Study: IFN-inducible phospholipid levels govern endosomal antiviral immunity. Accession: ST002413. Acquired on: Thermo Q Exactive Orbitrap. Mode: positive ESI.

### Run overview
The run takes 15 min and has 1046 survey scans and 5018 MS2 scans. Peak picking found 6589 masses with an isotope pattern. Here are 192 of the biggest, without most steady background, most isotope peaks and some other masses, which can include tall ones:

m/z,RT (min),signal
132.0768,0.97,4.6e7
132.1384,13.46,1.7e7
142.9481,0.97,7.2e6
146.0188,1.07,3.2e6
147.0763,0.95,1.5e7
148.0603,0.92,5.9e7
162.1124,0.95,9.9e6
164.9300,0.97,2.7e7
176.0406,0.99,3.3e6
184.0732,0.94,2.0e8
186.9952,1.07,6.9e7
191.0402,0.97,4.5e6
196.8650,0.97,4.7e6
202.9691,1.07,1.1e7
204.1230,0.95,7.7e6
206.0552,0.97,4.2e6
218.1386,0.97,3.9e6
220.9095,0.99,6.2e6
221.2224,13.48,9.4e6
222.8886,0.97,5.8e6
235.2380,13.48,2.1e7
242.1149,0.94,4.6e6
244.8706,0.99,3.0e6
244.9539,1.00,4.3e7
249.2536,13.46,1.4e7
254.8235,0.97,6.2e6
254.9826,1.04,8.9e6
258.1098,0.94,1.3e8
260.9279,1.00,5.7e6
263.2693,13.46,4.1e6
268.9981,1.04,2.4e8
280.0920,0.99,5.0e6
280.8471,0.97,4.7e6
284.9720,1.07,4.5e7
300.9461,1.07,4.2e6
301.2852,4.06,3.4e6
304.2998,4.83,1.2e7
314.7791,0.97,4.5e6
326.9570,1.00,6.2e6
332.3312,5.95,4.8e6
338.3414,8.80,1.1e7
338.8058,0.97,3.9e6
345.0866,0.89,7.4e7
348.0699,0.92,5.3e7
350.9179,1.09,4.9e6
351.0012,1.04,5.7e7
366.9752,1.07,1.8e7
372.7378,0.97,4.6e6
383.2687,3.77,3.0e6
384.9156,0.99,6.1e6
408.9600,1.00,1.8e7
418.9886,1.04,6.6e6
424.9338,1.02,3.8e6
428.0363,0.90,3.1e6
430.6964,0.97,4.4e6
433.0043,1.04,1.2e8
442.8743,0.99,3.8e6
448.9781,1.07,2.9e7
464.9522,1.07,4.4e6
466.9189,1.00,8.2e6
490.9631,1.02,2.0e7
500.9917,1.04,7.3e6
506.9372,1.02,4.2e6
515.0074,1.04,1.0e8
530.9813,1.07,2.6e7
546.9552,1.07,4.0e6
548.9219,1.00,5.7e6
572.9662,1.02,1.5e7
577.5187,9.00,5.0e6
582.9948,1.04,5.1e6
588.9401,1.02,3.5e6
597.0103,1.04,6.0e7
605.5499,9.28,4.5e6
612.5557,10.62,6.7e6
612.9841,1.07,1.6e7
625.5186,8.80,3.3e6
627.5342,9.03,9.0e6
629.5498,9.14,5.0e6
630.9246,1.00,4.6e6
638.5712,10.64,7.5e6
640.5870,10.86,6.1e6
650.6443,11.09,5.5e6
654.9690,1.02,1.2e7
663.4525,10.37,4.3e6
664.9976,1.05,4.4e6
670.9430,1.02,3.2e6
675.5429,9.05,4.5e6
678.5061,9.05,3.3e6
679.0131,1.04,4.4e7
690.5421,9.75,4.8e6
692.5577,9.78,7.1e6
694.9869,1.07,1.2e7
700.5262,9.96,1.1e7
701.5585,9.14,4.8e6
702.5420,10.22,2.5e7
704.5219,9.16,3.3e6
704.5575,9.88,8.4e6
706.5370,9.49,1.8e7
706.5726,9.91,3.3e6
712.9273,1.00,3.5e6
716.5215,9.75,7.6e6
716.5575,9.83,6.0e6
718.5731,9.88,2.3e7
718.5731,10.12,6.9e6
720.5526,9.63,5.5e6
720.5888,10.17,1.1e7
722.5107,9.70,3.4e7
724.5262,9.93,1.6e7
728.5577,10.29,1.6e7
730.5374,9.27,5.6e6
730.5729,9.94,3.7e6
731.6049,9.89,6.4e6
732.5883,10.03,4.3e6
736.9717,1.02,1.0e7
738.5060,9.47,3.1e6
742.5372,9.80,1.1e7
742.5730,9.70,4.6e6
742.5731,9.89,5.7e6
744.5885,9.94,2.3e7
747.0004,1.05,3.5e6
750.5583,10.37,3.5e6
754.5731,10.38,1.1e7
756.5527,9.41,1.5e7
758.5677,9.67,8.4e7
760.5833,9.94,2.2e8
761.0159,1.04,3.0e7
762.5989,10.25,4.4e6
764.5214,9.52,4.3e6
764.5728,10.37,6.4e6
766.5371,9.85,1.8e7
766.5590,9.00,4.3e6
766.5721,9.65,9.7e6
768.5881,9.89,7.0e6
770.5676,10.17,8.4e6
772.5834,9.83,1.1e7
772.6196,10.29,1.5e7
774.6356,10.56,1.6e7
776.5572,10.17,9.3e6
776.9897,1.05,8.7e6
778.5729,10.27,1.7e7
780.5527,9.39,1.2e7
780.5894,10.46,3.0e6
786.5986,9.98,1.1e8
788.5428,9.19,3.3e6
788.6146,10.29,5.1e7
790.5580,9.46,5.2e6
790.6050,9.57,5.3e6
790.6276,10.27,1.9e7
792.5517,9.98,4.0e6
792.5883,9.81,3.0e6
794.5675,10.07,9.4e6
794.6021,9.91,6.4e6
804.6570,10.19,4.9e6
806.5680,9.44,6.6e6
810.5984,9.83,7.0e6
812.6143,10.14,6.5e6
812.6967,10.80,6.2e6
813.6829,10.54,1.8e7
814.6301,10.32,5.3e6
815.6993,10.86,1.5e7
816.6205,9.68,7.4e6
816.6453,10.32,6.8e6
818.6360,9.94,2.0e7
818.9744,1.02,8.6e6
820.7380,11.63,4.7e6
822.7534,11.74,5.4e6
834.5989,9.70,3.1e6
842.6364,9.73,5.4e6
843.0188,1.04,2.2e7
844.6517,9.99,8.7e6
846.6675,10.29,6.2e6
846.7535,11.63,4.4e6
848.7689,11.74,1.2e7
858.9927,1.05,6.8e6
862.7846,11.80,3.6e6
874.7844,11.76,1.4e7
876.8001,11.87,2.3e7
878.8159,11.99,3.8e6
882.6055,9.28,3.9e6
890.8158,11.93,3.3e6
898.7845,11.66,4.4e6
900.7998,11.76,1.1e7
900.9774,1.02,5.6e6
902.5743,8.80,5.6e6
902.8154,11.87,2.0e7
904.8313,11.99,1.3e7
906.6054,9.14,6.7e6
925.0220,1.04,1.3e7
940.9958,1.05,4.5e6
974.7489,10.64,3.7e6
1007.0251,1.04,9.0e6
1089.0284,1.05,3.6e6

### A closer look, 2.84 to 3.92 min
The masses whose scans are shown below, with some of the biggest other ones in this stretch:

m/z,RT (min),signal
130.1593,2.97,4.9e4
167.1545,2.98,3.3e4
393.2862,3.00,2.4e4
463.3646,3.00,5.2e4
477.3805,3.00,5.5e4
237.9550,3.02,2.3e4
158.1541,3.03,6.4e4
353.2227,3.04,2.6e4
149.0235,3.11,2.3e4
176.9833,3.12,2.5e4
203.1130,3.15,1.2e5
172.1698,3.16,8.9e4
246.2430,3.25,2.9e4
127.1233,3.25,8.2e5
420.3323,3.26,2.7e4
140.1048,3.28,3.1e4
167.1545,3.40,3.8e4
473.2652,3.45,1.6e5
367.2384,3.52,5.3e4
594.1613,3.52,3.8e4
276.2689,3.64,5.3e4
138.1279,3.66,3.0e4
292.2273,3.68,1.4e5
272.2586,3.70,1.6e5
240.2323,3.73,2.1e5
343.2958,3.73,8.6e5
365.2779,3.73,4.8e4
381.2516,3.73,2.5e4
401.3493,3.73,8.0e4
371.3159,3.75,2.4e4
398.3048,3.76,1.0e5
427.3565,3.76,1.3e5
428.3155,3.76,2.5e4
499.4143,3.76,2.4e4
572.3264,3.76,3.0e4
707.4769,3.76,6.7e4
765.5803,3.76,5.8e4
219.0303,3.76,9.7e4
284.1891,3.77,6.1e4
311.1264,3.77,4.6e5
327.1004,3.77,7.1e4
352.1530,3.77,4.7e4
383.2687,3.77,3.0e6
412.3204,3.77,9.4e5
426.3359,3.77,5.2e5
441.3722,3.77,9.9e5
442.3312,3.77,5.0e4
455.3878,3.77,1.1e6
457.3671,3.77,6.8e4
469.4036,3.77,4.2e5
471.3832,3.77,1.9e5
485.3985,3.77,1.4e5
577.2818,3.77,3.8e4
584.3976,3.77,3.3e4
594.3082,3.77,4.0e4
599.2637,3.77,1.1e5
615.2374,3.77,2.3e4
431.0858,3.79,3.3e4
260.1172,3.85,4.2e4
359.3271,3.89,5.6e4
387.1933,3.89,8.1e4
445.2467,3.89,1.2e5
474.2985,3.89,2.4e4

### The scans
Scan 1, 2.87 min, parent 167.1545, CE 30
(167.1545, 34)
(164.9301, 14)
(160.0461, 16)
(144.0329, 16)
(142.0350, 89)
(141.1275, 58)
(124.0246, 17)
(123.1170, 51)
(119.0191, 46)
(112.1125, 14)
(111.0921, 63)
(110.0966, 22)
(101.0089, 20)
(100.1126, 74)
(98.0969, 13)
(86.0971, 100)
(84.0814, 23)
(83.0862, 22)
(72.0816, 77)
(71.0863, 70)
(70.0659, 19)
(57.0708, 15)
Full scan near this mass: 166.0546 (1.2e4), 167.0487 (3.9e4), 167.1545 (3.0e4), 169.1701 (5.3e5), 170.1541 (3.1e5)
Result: The ion is C10H19N2+. Estimated probability 0.93.
Assigned peaks: m/z 57.0708 C4H9+ (loss of C6H10N2); m/z 70.0659 C4H8N+ (loss of C6H11N); m/z 71.0863 C5H11+ (loss of C5H8N2); m/z 72.0816 C4H10N+ (loss of C6H9N); m/z 83.0862 C6H11+ (loss of C4H8N2); m/z 84.0814 C5H10N+ (loss of C5H9N); m/z 86.0971 C5H12N+ (loss of C5H7N); m/z 98.0969 C6H12N+ (loss of C4H7N); m/z 100.1126 C6H14N+ (loss of C4H5N); m/z 110.0966 C7H12N+ (loss of C3H7N); m/z 111.0921 C6H11N2+ (loss of C4H8); m/z 112.1125 C7H14N+ (loss of C3H5N); m/z 123.1170 C9H15+ (loss of CH4N2); m/z 167.1545 C10H19N2+ (precursor)

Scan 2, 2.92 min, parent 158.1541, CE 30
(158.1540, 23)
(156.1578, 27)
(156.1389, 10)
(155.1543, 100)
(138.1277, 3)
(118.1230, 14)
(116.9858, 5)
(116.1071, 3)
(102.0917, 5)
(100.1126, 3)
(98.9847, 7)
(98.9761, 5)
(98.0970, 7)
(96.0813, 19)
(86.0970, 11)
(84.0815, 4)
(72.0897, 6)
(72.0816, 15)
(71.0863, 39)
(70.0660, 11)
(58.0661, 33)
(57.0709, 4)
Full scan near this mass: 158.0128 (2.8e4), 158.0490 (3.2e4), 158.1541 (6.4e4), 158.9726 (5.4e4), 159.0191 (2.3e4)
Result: C9H20NO+; most likely C9H19NO as [M+H]+. No structure assigned. Estimated probability 0.75. The spectrum may be mixed.
Assigned peaks: m/z 57.0709 C4H9+ (loss of C5H11NO); m/z 58.0661 C3H8N+ (loss of C6H12O); m/z 70.0660 C4H8N+ (loss of C5H12O); m/z 71.0863 C5H11+ (loss of C4H9NO); m/z 72.0816 C4H10N+ (loss of C5H10O); m/z 86.0970 C5H12N+ (loss of C4H8O); m/z 96.0813 C6H10N+; m/z 98.0970 C6H12N+ (loss of C3H8O); m/z 102.0917 C5H12NO+ (loss of C4H8); m/z 118.1230 C6H16NO+ (loss of C3H4); m/z 158.1540 C9H20NO+ (precursor)

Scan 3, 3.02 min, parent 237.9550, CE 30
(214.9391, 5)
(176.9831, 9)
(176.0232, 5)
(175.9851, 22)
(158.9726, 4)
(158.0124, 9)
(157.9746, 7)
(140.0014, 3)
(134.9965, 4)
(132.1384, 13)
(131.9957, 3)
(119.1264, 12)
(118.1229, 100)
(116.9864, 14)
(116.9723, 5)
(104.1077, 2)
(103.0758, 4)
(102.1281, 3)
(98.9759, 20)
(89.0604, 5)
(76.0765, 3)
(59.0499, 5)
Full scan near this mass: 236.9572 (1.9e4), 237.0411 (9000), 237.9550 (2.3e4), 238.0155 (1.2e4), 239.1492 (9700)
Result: Not annotated. The spectrum may be mixed.

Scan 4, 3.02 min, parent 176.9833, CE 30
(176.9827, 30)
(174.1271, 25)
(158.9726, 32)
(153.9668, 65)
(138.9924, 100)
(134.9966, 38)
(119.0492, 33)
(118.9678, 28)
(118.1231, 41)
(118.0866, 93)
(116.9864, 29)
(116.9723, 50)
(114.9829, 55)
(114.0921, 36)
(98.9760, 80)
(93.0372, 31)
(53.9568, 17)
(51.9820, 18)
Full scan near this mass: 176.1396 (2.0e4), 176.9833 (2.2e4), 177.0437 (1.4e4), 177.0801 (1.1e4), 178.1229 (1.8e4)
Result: Mass differences fit H2O to 158.9726. The spectrum may be mixed.

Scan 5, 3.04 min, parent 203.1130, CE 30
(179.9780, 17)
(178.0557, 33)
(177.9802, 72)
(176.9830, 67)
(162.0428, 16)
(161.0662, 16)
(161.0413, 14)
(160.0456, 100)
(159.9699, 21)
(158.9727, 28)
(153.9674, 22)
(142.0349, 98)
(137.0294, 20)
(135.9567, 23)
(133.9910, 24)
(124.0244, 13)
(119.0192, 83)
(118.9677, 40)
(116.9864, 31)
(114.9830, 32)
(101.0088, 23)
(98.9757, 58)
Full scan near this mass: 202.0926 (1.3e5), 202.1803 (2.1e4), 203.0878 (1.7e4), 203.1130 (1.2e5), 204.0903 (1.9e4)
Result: Mass differences fit C3H6 to 161.0662.

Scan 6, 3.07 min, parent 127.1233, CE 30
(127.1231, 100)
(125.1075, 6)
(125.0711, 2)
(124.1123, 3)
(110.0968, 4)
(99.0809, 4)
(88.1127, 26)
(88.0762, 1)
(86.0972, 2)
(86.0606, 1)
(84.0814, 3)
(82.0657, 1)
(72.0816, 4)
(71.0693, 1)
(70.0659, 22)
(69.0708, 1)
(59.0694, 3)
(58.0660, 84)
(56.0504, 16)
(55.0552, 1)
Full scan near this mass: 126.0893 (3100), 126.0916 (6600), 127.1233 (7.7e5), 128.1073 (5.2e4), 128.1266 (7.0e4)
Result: C7H15N2+; most likely C7H14N2 as [M+H]+. No structure assigned. Estimated probability 0.71.
Assigned peaks: m/z 56.0504 C3H6N+ (loss of C4H9N); m/z 58.0660 C3H8N+ (loss of C4H7N); m/z 70.0659 C4H8N+ (loss of C3H7N); m/z 72.0816 C4H10N+ (loss of C3H5N); m/z 88.1127 C5H14N+ (loss of C2HN); m/z 110.0968 C7H12N+ (loss of NH3); m/z 127.1231 C7H15N2+ (precursor)

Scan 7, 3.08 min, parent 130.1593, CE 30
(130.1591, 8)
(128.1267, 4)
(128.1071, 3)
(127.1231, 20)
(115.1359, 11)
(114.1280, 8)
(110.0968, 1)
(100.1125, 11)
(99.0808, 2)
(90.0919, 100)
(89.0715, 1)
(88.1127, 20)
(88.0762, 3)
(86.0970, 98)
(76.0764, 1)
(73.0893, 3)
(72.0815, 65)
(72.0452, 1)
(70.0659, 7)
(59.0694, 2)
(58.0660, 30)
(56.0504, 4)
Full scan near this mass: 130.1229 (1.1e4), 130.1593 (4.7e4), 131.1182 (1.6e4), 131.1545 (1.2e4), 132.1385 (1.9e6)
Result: The ion is C8H20N+. Estimated probability 0.95.
Ranked candidates for C8H20N [M]+: diethyl-methyl-propylazanium, CCC[N+](C)(CC)CC 6%; Tetraethylammonium, CC[N+](CC)(CC)CC 4%; none of these 90%
Assigned peaks: m/z 58.0660 C3H8N+ (loss of C5H12); m/z 72.0815 C4H10N+ (loss of C4H10); m/z 86.0970 C5H12N+ (loss of C3H8); m/z 88.1127 C5H14N+ (loss of C3H6); m/z 100.1125 C6H14N+ (loss of C2H6); m/z 114.1280 C7H16N+ (loss of CH4); m/z 130.1591 C8H20N+ (precursor)

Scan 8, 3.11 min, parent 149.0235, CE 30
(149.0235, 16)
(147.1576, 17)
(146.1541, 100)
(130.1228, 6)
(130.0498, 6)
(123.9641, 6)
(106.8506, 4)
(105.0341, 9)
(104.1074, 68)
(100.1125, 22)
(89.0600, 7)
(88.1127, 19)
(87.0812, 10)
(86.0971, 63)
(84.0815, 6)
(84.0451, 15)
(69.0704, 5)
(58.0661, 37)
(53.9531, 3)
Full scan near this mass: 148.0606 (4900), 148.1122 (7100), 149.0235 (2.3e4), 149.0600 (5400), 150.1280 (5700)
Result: Small ions: 84.0451 C4H6NO+. Often a marker: 84.0451 (glutamate or glutamine fragment); isomers are possible.

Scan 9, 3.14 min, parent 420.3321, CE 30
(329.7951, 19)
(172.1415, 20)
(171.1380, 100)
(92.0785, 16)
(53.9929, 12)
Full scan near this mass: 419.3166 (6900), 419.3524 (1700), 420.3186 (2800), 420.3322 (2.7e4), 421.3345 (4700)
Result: [M+NH4]+ of C22H42O6; a weak lead is Triethylene glycol bis(2-ethylhexanoate), CCCCC(CC)C(=O)OCCOCCOCCOC(=O)C(CC)CCCC or something close to it. Estimated probability 0.67.
Ranked candidates for C22H42O6 [M+NH4]+: Triethylene glycol bis(2-ethylhexanoate), CCCCC(CC)C(=O)OCCOCCOCCOC(=O)C(CC)CCCC 28%; none of these 72%
Assigned peaks: m/z 171.1380 C10H19O2+

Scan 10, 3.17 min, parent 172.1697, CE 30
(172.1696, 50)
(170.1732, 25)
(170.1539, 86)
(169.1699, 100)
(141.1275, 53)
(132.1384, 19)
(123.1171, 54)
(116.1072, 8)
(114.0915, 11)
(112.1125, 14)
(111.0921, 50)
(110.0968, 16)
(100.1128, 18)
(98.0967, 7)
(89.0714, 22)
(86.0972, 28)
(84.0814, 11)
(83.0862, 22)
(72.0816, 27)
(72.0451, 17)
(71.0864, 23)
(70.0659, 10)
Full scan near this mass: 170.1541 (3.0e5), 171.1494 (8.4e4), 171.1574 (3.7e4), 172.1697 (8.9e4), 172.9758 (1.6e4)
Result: C10H22NO+; most likely C10H21NO as [M+H]+. No structure assigned. Estimated probability 0.91.
Assigned peaks: m/z 70.0659 C4H8N+ (loss of C6H14O); m/z 71.0864 C5H11+ (loss of C5H11NO); m/z 72.0451 C3H6NO+ (loss of C7H16); m/z 72.0816 C4H10N+ (loss of C6H12O); m/z 83.0862 C6H11+ (loss of C4H11NO); m/z 84.0814 C5H10N+ (loss of C5H12O); m/z 86.0972 C5H12N+ (loss of C5H10O); m/z 98.0967 C6H12N+ (loss of C4H10O); m/z 100.1128 C6H14N+ (loss of C4H8O); m/z 110.0968 C7H12N+; m/z 112.1125 C7H14N+ (loss of C3H8O); m/z 114.0915 C6H12NO+ (loss of C4H10); m/z 116.1072 C6H14NO+ (loss of C4H8); m/z 123.1171 C9H15+; m/z 132.1384 C7H18NO+ (loss of C3H4); m/z 141.1275 C9H17O+ (loss of CH5N); m/z 172.1696 C10H22NO+ (precursor)

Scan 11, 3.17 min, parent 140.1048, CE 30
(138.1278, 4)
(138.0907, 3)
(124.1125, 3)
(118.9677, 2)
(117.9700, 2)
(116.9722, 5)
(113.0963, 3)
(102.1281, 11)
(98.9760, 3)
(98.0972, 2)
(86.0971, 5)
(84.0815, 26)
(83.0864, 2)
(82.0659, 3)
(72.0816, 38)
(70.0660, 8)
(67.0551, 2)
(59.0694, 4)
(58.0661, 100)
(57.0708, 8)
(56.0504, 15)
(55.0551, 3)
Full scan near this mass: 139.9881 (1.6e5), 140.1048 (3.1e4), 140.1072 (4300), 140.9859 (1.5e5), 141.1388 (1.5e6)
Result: Tentative composition C6H15NNaO+. Estimated probability 0.79. The spectrum may be mixed.
Ranked candidates for C6H15NO [M+Na]+: N,N-Diethylethanolamine, CCN(CC)CCO 15%; none of these 85%
Assigned peaks: m/z 56.0504 C3H6N+; m/z 57.0708 C4H9+ (loss of C2H6NNaO); m/z 58.0661 C3H8N+ (loss of C3H7NaO); m/z 70.0660 C4H8N+; m/z 72.0816 C4H10N+ (loss of C2H5NaO); m/z 84.0815 C5H10N+; m/z 86.0971 C5H12N+ (loss of CH3NaO)

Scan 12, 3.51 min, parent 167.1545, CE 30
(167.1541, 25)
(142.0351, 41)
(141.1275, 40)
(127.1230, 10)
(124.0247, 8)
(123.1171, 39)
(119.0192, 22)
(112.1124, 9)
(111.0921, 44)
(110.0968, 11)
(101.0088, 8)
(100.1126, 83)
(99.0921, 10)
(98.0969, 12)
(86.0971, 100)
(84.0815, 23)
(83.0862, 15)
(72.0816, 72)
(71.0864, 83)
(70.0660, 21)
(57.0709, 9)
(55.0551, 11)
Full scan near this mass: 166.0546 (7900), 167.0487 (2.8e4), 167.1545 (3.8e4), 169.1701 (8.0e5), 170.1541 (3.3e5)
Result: The ion is C10H19N2+. Estimated probability 0.93.
Assigned peaks: m/z 55.0551 C4H7+ (loss of C6H12N2); m/z 57.0709 C4H9+ (loss of C6H10N2); m/z 70.0660 C4H8N+ (loss of C6H11N); m/z 71.0864 C5H11+ (loss of C5H8N2); m/z 72.0816 C4H10N+ (loss of C6H9N); m/z 83.0862 C6H11+ (loss of C4H8N2); m/z 84.0815 C5H10N+ (loss of C5H9N); m/z 86.0971 C5H12N+ (loss of C5H7N); m/z 98.0969 C6H12N+ (loss of C4H7N); m/z 99.0921 C5H11N2+ (loss of C5H8); m/z 100.1126 C6H14N+ (loss of C4H5N); m/z 110.0968 C7H12N+ (loss of C3H7N); m/z 111.0921 C6H11N2+ (loss of C4H8); m/z 112.1124 C7H14N+ (loss of C3H5N); m/z 123.1171 C9H15+ (loss of CH4N2); m/z 127.1230 C7H15N2+ (loss of C3H4); m/z 167.1541 C10H19N2+ (precursor)

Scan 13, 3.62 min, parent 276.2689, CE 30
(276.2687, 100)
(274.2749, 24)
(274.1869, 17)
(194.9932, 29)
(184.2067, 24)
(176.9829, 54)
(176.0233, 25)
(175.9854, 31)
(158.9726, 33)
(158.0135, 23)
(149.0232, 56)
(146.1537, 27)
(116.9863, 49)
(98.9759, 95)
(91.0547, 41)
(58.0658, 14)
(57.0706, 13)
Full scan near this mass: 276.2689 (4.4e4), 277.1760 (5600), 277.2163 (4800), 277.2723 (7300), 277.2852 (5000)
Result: Small ions: 91.0547 C7H7+, 58.0658 C3H8N+, 57.0706 C4H9+. Often a marker: 91.0547 (benzyl or tropylium); isomers are possible.

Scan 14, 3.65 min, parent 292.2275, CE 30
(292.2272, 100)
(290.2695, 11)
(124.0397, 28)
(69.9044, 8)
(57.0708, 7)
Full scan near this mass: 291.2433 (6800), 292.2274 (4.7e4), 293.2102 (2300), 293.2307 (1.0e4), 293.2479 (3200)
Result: Tentative composition C18H30NO2+. Estimated probability 0.87.
Ranked candidates: 1-dodecylpyridin-1-ium-4-carboxylic acid, CCCCCCCCCCCC[n+]1ccc(C(=O)O)cc1 as [M]+ 25%; 1-dodecoxy-4-nitrosobenzene, CCCCCCCCCCCCOc1ccc(N=O)cc1 as [M+H]+ 4%; none of these 71%
Assigned peaks: m/z 57.0708 C4H9+; m/z 124.0397 C6H6NO2+ (loss of C12H24); m/z 292.2272 C18H30NO2+ (precursor)

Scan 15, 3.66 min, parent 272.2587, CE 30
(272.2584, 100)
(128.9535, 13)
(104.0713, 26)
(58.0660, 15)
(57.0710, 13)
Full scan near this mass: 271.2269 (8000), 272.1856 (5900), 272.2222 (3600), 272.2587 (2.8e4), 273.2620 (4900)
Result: The ion is C16H34NO2+. Estimated probability 1.00.
Ranked candidates: 2-(Dodecyldimethylammonio)acetate, CCCCCCCCCCCC[N+](C)(C)CC(=O)[O-] as [M+H]+ 37%; dodecyl 2-(dimethylamino)acetate, CCCCCCCCCCCCOC(=O)CN(C)C as [M+H]+ 9%; Dodecyl methacrylate, C=C(C)C(=O)OCCCCCCCCCCCC as [M+NH4]+ 8%; none of these 46%
Assigned peaks: m/z 57.0710 C4H9+; m/z 58.0660 C3H8N+; m/z 104.0713 C4H10NO2+ (loss of C12H24); m/z 272.2584 C16H34NO2+ (precursor)

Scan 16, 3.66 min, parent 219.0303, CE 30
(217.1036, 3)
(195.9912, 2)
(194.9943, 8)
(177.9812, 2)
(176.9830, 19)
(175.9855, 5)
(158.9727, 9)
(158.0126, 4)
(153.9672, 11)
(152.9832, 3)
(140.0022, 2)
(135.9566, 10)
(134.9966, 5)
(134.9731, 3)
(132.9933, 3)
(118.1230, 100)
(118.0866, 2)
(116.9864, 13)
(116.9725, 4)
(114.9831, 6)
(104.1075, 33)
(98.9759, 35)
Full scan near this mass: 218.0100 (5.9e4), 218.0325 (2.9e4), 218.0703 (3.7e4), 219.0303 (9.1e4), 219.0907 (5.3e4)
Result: Unknown. The spectrum may be mixed.

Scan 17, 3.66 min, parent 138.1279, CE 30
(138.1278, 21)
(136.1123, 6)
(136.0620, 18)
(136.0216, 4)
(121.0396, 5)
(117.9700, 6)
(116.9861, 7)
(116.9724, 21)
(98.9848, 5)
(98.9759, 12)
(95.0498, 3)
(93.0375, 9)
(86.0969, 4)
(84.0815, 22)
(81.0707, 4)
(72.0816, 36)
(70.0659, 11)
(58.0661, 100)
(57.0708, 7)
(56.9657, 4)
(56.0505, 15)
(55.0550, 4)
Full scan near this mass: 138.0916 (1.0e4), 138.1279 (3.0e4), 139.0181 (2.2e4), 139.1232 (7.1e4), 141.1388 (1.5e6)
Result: The ion is C9H16N+. Estimated probability 0.99.
Assigned peaks: m/z 56.0505 C3H6N+ (loss of C6H10); m/z 57.0708 C4H9+ (loss of C5H7N); m/z 58.0661 C3H8N+ (loss of C6H8); m/z 70.0659 C4H8N+ (loss of C5H8); m/z 72.0816 C4H10N+ (loss of C5H6); m/z 84.0815 C5H10N+ (loss of C4H6); m/z 86.0969 C5H12N+ (loss of C4H4); m/z 138.1278 C9H16N+ (precursor)

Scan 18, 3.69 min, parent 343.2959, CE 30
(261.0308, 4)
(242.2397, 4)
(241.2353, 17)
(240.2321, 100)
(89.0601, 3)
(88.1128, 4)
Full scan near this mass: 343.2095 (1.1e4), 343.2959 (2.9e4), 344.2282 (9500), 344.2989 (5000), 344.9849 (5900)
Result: The ion is C19H39N2O3+. Estimated probability 1.00.
Assigned peaks: m/z 240.2321 C15H30NO+ (loss of C4H9NO2)

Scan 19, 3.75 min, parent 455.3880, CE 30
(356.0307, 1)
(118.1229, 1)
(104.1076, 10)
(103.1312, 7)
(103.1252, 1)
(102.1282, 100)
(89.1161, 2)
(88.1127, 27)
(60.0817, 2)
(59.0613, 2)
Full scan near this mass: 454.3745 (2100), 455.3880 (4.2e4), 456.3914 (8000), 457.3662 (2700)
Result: Small ions: 104.1076 C5H14NO+, 102.1282 C6H16N+, 88.1127 C5H14N+.

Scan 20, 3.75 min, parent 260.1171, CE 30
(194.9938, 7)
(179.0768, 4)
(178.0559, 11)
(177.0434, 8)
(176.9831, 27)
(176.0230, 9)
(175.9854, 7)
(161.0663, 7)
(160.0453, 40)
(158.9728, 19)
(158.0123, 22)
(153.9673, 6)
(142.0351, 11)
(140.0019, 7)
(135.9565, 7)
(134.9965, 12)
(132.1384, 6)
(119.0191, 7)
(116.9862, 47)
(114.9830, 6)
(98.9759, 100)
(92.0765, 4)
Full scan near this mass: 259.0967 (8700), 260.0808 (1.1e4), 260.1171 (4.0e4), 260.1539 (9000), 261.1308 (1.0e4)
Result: Reads as calcium adduct ion (CaC10H22NO4+). This scan alone may not settle the call. Estimated probability 0.91.

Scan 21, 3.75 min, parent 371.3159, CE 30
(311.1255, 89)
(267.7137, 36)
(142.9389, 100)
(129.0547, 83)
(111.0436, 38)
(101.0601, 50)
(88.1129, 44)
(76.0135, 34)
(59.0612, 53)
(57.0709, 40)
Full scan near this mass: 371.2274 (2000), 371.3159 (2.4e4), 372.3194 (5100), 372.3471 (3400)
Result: Tentative composition C22H43O4+. Much of the strong signal is not assigned to this ion.

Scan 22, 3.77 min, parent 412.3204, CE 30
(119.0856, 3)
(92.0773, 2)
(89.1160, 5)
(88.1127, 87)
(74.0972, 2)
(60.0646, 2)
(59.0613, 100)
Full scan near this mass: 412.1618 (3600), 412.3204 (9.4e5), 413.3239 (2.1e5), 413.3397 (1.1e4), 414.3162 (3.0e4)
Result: Small ions: 88.1127 C5H14N+, 59.0613 C2H7N2+.

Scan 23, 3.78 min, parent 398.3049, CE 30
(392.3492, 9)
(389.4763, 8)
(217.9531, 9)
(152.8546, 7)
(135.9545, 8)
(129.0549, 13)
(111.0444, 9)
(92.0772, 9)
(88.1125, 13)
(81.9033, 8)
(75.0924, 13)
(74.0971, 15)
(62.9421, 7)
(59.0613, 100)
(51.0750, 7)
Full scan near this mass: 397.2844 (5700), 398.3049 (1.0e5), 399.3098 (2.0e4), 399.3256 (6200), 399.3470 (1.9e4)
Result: Small ions: 111.0444 C6H7O2+, 88.1125 C5H14N+, 75.0924 C3H11N2+, 74.0971 C4H12N+, 59.0613 C2H7N2+.

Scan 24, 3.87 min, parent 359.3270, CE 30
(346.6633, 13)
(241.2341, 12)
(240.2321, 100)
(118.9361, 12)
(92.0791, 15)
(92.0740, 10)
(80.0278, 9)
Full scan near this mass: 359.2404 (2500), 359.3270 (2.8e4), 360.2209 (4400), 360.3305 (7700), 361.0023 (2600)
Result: [M]+ of C20H43N2O3; a weak lead is CCCCCCCCCCCC(=O)NCCC[N+](C)(C)CC(O)CO or something close to it. This scan alone may not settle the call. Estimated probability 0.69.
Assigned peaks: m/z 240.2321 C15H30NO+ (loss of C5H13NO2)

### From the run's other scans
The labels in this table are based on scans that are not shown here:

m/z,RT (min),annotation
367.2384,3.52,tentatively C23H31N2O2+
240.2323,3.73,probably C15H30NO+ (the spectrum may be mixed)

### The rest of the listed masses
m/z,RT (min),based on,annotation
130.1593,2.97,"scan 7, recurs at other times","C8H20N+ (perhaps background, or a peak's tail)"
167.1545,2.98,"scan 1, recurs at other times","C10H19N2+ (perhaps background, or a peak's tail)"
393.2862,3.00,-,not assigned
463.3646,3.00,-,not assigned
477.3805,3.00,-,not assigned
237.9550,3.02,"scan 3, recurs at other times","not assigned (perhaps background, or a peak's tail)"
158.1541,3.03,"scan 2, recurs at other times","probably C9H19NO [M+H]+ (the spectrum may be mixed) (perhaps background, or a peak's tail)"
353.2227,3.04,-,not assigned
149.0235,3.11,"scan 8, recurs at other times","not assigned (perhaps background, or a peak's tail)"
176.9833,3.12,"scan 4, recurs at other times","not assigned (perhaps background, or a peak's tail)"
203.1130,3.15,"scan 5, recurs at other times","not assigned (perhaps background, or a peak's tail)"
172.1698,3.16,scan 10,probably C10H21NO [M+H]+
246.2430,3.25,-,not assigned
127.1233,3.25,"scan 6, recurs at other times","probably C7H14N2 [M+H]+ (perhaps background, or a peak's tail)"
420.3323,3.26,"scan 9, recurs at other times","tentatively Triethylene glycol bis(2-ethylhexanoate) or an isomer, C22H42O6 [M+NH4]+, usually a lab contaminant (perhaps background, or a peak's tail)"
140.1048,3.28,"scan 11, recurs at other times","tentatively C6H15NNaO+ (the spectrum may be mixed) (perhaps background, or a peak's tail)"
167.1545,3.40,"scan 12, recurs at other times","C10H19N2+ (perhaps background, or a peak's tail)"
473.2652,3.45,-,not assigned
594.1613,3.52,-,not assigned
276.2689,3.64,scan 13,not assigned
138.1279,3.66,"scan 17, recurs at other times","C9H16N+ (perhaps background, or a peak's tail)"
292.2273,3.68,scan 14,tentatively C18H30NO2+
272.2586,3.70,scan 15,C16H34NO2+
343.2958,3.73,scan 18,"C19H39N2O3+, which with 365.2779 and 381.2516 fits [M+H]+ of C19H38N2O3"
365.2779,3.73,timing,probably [M+Na]+ of the molecule that gives 343.2958 (C19H38N2O3)
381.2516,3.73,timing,probably [M+K]+ of the molecule that gives 343.2958 (C19H38N2O3)
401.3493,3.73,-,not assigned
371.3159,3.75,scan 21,tentatively C22H43O4+ (the spectrum may be mixed)
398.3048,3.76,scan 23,not assigned
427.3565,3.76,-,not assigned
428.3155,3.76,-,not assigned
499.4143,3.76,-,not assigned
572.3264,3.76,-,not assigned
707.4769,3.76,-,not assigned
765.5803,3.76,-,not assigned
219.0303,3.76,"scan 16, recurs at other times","not assigned (perhaps background, or a peak's tail)"
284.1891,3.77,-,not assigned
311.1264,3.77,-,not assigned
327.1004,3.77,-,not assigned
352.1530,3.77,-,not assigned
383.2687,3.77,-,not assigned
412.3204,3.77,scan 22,not assigned
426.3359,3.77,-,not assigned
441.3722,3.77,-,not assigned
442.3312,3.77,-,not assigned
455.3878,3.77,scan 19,not assigned
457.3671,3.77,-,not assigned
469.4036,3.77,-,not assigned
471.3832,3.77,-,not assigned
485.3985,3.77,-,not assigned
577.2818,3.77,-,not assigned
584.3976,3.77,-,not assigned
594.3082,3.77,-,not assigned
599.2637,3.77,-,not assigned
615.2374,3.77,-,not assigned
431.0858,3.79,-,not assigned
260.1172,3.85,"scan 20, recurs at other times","probably a calcium adduct ion (perhaps background, or a peak's tail)"
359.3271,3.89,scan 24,"tentatively CCCCCCCCCCCC(=O)NCCC[N+](C)(C)CC(O)CO or an isomer, C20H43N2O3 [M]+, usually a lab contaminant"
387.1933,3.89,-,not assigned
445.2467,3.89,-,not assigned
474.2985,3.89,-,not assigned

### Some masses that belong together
- At 3.73 min, 3 masses probably come from one molecule, C19H38N2O3: 343.2958 [M+H]+, 365.2779 [M+Na]+ and 381.2516 [M+K]+.